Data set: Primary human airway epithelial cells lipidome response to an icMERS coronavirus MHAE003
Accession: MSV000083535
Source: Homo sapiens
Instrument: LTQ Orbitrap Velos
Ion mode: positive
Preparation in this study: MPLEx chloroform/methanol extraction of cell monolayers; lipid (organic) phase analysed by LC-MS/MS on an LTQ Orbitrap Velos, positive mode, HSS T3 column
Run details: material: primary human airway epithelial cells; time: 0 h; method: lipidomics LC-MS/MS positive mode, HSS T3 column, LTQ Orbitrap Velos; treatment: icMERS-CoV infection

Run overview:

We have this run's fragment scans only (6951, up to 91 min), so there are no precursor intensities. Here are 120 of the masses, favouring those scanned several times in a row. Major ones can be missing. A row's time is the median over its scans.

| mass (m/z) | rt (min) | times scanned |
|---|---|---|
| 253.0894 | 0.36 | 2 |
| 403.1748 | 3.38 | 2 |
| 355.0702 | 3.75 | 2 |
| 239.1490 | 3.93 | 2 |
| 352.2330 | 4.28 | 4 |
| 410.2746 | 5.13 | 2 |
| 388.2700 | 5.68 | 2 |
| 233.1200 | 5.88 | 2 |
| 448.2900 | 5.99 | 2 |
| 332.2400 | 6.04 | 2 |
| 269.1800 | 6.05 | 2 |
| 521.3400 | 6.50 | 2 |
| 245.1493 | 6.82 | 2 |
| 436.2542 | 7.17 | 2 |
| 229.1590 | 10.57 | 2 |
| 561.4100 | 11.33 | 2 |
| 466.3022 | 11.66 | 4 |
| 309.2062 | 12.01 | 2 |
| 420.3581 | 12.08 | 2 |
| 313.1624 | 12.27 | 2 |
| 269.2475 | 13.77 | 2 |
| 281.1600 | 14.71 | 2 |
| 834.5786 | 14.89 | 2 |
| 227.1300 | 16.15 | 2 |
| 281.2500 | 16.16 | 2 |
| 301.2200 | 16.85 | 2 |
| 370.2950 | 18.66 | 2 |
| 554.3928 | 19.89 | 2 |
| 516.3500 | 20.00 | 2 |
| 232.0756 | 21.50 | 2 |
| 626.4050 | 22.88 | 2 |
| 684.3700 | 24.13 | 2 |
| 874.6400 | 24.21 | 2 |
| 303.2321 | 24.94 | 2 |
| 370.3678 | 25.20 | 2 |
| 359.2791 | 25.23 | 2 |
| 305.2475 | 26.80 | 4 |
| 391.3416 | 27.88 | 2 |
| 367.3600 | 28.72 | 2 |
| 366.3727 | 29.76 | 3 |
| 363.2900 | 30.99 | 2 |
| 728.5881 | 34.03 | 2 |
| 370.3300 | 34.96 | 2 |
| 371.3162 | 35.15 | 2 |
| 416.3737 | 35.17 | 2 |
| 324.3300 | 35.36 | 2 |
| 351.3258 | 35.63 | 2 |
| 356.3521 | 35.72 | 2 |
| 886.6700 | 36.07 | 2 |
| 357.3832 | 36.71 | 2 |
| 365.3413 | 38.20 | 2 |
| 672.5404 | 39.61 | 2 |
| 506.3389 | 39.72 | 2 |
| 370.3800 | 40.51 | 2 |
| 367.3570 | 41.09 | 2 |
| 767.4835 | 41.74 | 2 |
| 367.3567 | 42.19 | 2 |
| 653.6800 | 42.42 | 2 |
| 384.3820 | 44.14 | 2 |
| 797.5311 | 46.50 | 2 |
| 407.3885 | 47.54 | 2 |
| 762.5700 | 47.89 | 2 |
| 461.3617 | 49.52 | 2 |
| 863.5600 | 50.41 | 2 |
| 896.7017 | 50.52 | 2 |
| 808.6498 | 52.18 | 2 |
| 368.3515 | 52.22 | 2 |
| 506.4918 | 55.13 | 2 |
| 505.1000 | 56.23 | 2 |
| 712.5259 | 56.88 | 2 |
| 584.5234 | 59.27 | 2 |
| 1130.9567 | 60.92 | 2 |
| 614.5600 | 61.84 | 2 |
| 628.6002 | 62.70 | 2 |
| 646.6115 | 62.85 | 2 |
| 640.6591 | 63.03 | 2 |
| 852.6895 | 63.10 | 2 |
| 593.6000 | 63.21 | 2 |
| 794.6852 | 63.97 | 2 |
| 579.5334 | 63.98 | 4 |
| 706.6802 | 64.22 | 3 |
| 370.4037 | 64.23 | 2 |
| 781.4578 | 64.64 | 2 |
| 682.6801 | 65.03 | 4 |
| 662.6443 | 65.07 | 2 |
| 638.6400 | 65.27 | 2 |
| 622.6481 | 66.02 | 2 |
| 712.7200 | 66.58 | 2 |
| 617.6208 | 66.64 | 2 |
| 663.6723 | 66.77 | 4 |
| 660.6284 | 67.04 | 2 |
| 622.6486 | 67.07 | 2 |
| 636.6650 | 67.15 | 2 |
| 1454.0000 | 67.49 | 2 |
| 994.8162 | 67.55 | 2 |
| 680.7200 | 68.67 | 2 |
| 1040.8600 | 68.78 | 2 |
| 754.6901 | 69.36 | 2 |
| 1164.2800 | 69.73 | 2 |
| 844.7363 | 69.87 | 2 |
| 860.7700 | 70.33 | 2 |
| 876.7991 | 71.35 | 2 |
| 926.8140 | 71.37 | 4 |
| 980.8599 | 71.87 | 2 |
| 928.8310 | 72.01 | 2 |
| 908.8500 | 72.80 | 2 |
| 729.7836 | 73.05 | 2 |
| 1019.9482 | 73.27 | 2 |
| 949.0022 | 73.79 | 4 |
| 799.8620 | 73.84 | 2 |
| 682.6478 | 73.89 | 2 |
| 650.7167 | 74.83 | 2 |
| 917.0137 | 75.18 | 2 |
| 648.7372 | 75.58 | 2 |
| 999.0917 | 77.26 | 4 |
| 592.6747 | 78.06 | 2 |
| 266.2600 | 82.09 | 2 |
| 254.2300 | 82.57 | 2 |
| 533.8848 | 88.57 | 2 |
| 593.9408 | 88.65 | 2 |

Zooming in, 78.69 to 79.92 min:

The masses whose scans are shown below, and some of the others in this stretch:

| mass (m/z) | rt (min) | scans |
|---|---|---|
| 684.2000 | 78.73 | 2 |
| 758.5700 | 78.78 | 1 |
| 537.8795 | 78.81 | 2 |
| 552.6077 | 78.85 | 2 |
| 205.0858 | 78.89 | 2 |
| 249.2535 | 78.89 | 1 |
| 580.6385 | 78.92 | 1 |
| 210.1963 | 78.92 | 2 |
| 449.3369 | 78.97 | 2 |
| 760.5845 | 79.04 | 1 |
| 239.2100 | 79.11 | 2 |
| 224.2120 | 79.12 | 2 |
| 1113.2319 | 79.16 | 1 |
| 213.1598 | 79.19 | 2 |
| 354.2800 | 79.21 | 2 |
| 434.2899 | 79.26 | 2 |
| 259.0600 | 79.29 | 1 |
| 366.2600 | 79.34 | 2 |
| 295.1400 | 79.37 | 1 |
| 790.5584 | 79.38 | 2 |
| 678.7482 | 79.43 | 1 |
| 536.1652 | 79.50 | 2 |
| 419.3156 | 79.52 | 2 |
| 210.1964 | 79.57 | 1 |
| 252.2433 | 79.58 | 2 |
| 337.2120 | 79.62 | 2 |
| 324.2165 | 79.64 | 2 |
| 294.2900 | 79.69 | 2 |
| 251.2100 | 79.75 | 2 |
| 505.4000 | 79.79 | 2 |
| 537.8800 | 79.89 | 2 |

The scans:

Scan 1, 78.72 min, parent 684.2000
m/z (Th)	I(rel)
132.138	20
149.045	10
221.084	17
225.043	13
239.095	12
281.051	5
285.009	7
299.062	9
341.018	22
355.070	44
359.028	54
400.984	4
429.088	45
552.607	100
Reads as siloxane background ion. Estimated probability 0.95.

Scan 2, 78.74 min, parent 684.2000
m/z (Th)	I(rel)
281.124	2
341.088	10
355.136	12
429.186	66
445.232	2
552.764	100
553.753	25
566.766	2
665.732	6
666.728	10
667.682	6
Reads as siloxane background ion. A better scan would help confirm this. Estimated probability 0.93.

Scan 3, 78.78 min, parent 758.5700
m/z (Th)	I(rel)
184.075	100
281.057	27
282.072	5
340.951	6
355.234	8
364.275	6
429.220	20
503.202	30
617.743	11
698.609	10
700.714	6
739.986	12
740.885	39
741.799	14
[M+H]+ of PC 34:2, C42H80NO8P (rule-based lipid annotation).

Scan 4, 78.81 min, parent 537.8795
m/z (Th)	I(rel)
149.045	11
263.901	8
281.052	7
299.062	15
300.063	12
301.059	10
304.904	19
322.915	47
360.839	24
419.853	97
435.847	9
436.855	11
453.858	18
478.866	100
Reads as inorganic or metal-containing ion. Estimated probability 0.80.

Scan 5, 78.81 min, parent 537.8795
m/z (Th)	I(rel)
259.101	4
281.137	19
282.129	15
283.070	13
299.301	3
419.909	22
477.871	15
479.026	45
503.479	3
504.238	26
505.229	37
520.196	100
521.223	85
Reads as inorganic or metal-containing ion. A better scan would help confirm this. Estimated probability 0.78.

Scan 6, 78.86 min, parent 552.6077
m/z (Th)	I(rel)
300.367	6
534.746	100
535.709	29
Tentative composition C37H78NO+.

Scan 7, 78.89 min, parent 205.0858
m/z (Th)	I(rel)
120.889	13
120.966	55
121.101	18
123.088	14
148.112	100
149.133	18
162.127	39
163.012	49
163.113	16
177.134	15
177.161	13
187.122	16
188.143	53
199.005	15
Tentative composition C12H13O3+. A better scan would help confirm this.

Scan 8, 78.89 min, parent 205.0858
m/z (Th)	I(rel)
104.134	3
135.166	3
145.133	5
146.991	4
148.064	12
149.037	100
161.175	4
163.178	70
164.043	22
Likely formula C12H12O3 ([M+H]+, ion C12H13O3+). Some main peaks are unassigned, so the spectrum may be mixed.

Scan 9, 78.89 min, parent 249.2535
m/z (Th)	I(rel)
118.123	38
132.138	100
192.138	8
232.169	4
Low-mass fragments fit 132.138 C7H18NO+, 118.123 C6H16NO+. Formula: undetermined. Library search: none.

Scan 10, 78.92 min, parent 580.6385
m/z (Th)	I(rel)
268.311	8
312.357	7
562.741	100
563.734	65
Tentative composition C39H82NO+.

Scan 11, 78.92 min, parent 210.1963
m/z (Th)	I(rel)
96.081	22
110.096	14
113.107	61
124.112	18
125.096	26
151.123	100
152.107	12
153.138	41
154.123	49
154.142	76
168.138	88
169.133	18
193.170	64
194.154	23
Mass differences fit NH3 to 193.170, C3H9N to 151.123. Likely formula C12H23N3 ([M+H]+, ion C12H24N3+). A better scan would help confirm this. Estimated probability 0.79.

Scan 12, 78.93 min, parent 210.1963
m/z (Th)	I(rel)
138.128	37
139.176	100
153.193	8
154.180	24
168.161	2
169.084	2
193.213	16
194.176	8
Ion formula C12H24N3+; adduct and structure open. A better scan would help confirm this. Some main peaks are unassigned, so the spectrum may be mixed.

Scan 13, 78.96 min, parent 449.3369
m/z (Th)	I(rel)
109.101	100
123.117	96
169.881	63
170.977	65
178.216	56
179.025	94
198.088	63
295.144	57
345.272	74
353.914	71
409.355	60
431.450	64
Tentative composition C26H45N2O4+.

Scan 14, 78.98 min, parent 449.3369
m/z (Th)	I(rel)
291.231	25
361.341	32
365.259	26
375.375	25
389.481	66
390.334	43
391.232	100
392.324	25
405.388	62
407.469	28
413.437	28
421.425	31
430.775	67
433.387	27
Tentative composition C26H45N2O4+. A better scan would help confirm this.

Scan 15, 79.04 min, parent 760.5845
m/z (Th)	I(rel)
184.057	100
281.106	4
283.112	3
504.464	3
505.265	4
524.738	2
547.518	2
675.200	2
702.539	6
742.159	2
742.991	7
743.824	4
Tentative composition C42H83NO8P+.

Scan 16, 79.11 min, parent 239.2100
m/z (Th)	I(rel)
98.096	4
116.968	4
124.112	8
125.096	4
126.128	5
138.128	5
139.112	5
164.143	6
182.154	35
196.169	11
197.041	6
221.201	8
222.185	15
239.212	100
Ion formula C14H27N2O+; adduct and structure open. Estimated probability 0.95.

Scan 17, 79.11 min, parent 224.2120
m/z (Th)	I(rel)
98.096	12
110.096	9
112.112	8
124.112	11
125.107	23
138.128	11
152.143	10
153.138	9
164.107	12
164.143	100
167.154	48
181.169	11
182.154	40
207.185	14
Mass differences fit NH3 to 207.185. Likely formula C13H25N3 ([M+H]+, ion C13H26N3+). Estimated probability 0.87.
Possible structures for C13H25N3 [M+H]+ (probability):
CC(C)C1N2CC3(C)CN1CC(C)(C2)C3N: 11%
none of these: 89%

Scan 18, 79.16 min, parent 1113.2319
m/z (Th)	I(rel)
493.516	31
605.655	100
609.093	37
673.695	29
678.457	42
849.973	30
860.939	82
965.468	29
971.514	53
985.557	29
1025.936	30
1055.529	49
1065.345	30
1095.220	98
Mass differences fit H2O to 1095.220. Formula: undetermined. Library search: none.

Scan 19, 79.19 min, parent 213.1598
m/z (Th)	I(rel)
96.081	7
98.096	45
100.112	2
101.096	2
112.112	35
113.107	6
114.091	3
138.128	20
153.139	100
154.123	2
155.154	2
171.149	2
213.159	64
Likely formula C11H20N2O2 ([M+H]+, ion C11H21N2O2+). Estimated probability 0.90.

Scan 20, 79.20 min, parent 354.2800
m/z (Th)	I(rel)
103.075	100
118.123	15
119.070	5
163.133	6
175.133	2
Low-mass fragments fit 163.133 C8H19O3+, 118.123 C6H16NO+. Formula: undetermined. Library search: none.

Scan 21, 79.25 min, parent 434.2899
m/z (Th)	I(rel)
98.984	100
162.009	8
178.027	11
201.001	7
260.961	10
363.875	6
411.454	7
Tentative composition C25H40NO5+. A better scan would help confirm this. Some main peaks are unassigned, so the spectrum may be mixed.

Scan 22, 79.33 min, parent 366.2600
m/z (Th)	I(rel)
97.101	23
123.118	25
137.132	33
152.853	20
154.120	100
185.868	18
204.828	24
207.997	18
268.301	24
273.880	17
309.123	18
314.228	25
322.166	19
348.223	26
Low-mass fragments fit 137.132 C10H17+, 123.118 C9H15+, 97.101 C7H13+. Formula: undetermined. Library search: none.

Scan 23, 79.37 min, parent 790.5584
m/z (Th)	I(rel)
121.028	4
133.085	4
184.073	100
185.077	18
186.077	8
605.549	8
Likely formula C42H80NO10P ([M+H]+, ion C42H81NO10P+). Estimated probability 0.90.

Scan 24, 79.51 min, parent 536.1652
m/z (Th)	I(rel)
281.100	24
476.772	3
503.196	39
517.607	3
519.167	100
Reads as siloxane background ion. A better scan would help confirm this. Estimated probability 0.93.

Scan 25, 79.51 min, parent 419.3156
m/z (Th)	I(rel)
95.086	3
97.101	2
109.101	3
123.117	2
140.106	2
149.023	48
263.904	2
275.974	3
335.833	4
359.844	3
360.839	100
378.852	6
Likely formula C26H42O4 ([M+H]+, ion C26H43O4+). Some main peaks are unassigned, so the spectrum may be mixed.

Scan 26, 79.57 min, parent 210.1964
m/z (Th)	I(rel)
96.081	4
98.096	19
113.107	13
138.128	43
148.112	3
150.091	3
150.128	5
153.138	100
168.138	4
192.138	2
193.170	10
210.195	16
Likely formula C12H23N3 ([M+H]+, ion C12H24N3+). Estimated probability 0.85.

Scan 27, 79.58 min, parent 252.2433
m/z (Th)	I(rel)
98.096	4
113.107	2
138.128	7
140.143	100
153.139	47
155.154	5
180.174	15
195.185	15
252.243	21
Likely formula C15H29N3 ([M+H]+, ion C15H30N3+). Estimated probability 0.98.

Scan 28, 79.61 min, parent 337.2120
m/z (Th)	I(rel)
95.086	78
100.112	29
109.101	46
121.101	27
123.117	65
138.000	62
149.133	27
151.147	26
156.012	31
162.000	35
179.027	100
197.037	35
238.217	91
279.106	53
Low-mass fragments fit 149.133 C11H17+, 123.117 C9H15+, 109.101 C8H13+, 100.112 C6H14N+, 95.086 C7H11+. Formula: undetermined. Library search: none.

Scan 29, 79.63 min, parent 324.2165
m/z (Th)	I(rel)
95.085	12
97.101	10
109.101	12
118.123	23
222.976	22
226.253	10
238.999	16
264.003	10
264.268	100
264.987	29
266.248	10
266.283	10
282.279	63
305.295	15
Tentative composition C18H30NO4+. A better scan would help confirm this.

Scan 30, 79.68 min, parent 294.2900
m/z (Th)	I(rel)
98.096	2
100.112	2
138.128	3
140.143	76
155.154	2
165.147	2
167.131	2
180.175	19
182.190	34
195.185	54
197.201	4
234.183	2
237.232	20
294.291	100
Likely formula C18H35N3 ([M+H]+, ion C18H36N3+). Estimated probability 0.87.

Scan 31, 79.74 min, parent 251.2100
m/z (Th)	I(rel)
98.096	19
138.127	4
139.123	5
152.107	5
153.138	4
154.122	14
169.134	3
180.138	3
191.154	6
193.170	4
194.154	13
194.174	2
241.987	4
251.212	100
Low-mass fragments fit 153.138 C9H17N2+, 139.123 C8H15N2+, 138.127 C9H16N+, 98.096 C6H12N+. Ranked ion formulas (unconfirmed): C15H27N2O+, score 0.85. Top candidate: [M+H]+ of C15H26N2O. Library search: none.

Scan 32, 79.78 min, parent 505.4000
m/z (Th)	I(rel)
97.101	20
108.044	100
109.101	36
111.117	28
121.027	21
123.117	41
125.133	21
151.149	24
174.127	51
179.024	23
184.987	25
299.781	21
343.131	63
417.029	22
Low-mass fragments fit 174.127 C12H16N+, 125.133 C9H17+, 123.117 C9H15+, 111.117 C8H15+, 109.101 C8H13+. Formula: undetermined. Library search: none.

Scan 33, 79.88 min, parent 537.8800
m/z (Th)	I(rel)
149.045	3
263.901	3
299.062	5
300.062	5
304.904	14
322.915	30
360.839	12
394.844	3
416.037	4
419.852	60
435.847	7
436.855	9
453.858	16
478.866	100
Reads as inorganic or metal-containing ion. Estimated probability 0.80.

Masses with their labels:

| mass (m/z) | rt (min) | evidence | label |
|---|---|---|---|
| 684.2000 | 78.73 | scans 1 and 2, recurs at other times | probably a siloxane background ion (perhaps background, or a peak's tail) |
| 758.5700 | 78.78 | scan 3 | PC 34:2, C42H80NO8P [M+H]+ |
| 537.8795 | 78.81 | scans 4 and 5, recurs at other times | probably an inorganic or metal-containing ion (perhaps background, or a peak's tail) |
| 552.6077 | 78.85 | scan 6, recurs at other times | tentatively C37H78NO+ (perhaps background, or a peak's tail) |
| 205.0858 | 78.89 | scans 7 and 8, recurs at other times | probably C12H12O3 [M+H]+ (the spectrum may be mixed) (perhaps background, or a peak's tail) |
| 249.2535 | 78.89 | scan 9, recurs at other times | no label (perhaps background, or a peak's tail) |
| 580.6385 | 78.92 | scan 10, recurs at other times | tentatively C39H82NO+ (perhaps background, or a peak's tail) |
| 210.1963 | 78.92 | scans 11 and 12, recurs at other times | probably C12H23N3 [M+H]+ (perhaps background, or a peak's tail) |
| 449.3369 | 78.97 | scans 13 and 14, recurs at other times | tentatively C26H45N2O4+ (perhaps background, or a peak's tail) |
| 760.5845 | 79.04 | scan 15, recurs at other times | tentatively C42H83NO8P+ (perhaps background, or a peak's tail) |
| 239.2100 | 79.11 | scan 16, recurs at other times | C14H27N2O+ (perhaps background, or a peak's tail) |
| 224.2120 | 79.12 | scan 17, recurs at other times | probably C13H25N3 [M+H]+ (perhaps background, or a peak's tail) |
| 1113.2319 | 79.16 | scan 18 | no label |
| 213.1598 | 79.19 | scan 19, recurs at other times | probably C11H20N2O2 [M+H]+ (perhaps background, or a peak's tail) |
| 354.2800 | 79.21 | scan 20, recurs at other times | no label (perhaps background, or a peak's tail) |
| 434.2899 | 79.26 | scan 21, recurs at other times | tentatively C25H40NO5+ (the spectrum may be mixed) (perhaps background, or a peak's tail) |
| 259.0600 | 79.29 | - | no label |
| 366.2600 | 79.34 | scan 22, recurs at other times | no label (perhaps background, or a peak's tail) |
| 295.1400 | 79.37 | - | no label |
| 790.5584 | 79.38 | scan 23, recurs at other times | probably C42H80NO10P [M+H]+ (perhaps background, or a peak's tail) |
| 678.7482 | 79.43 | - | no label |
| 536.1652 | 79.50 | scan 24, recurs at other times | probably a siloxane background ion (perhaps background, or a peak's tail) |
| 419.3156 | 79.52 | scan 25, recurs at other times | probably C26H42O4 [M+H]+ (the spectrum may be mixed) (perhaps background, or a peak's tail) |
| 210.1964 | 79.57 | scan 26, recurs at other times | probably C12H23N3 [M+H]+ (perhaps background, or a peak's tail) |
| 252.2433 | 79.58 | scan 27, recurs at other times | probably C15H29N3 [M+H]+ (perhaps background, or a peak's tail) |
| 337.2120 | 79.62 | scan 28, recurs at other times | no label (perhaps background, or a peak's tail) |
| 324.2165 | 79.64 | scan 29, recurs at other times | tentatively C18H30NO4+ (perhaps background, or a peak's tail) |
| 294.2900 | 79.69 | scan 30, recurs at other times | probably C18H35N3 [M+H]+ (perhaps background, or a peak's tail) |
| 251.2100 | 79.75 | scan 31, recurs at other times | no label (perhaps background, or a peak's tail) |
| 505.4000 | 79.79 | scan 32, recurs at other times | no label (perhaps background, or a peak's tail) |
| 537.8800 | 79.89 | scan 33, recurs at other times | probably an inorganic or metal-containing ion (perhaps background, or a peak's tail) |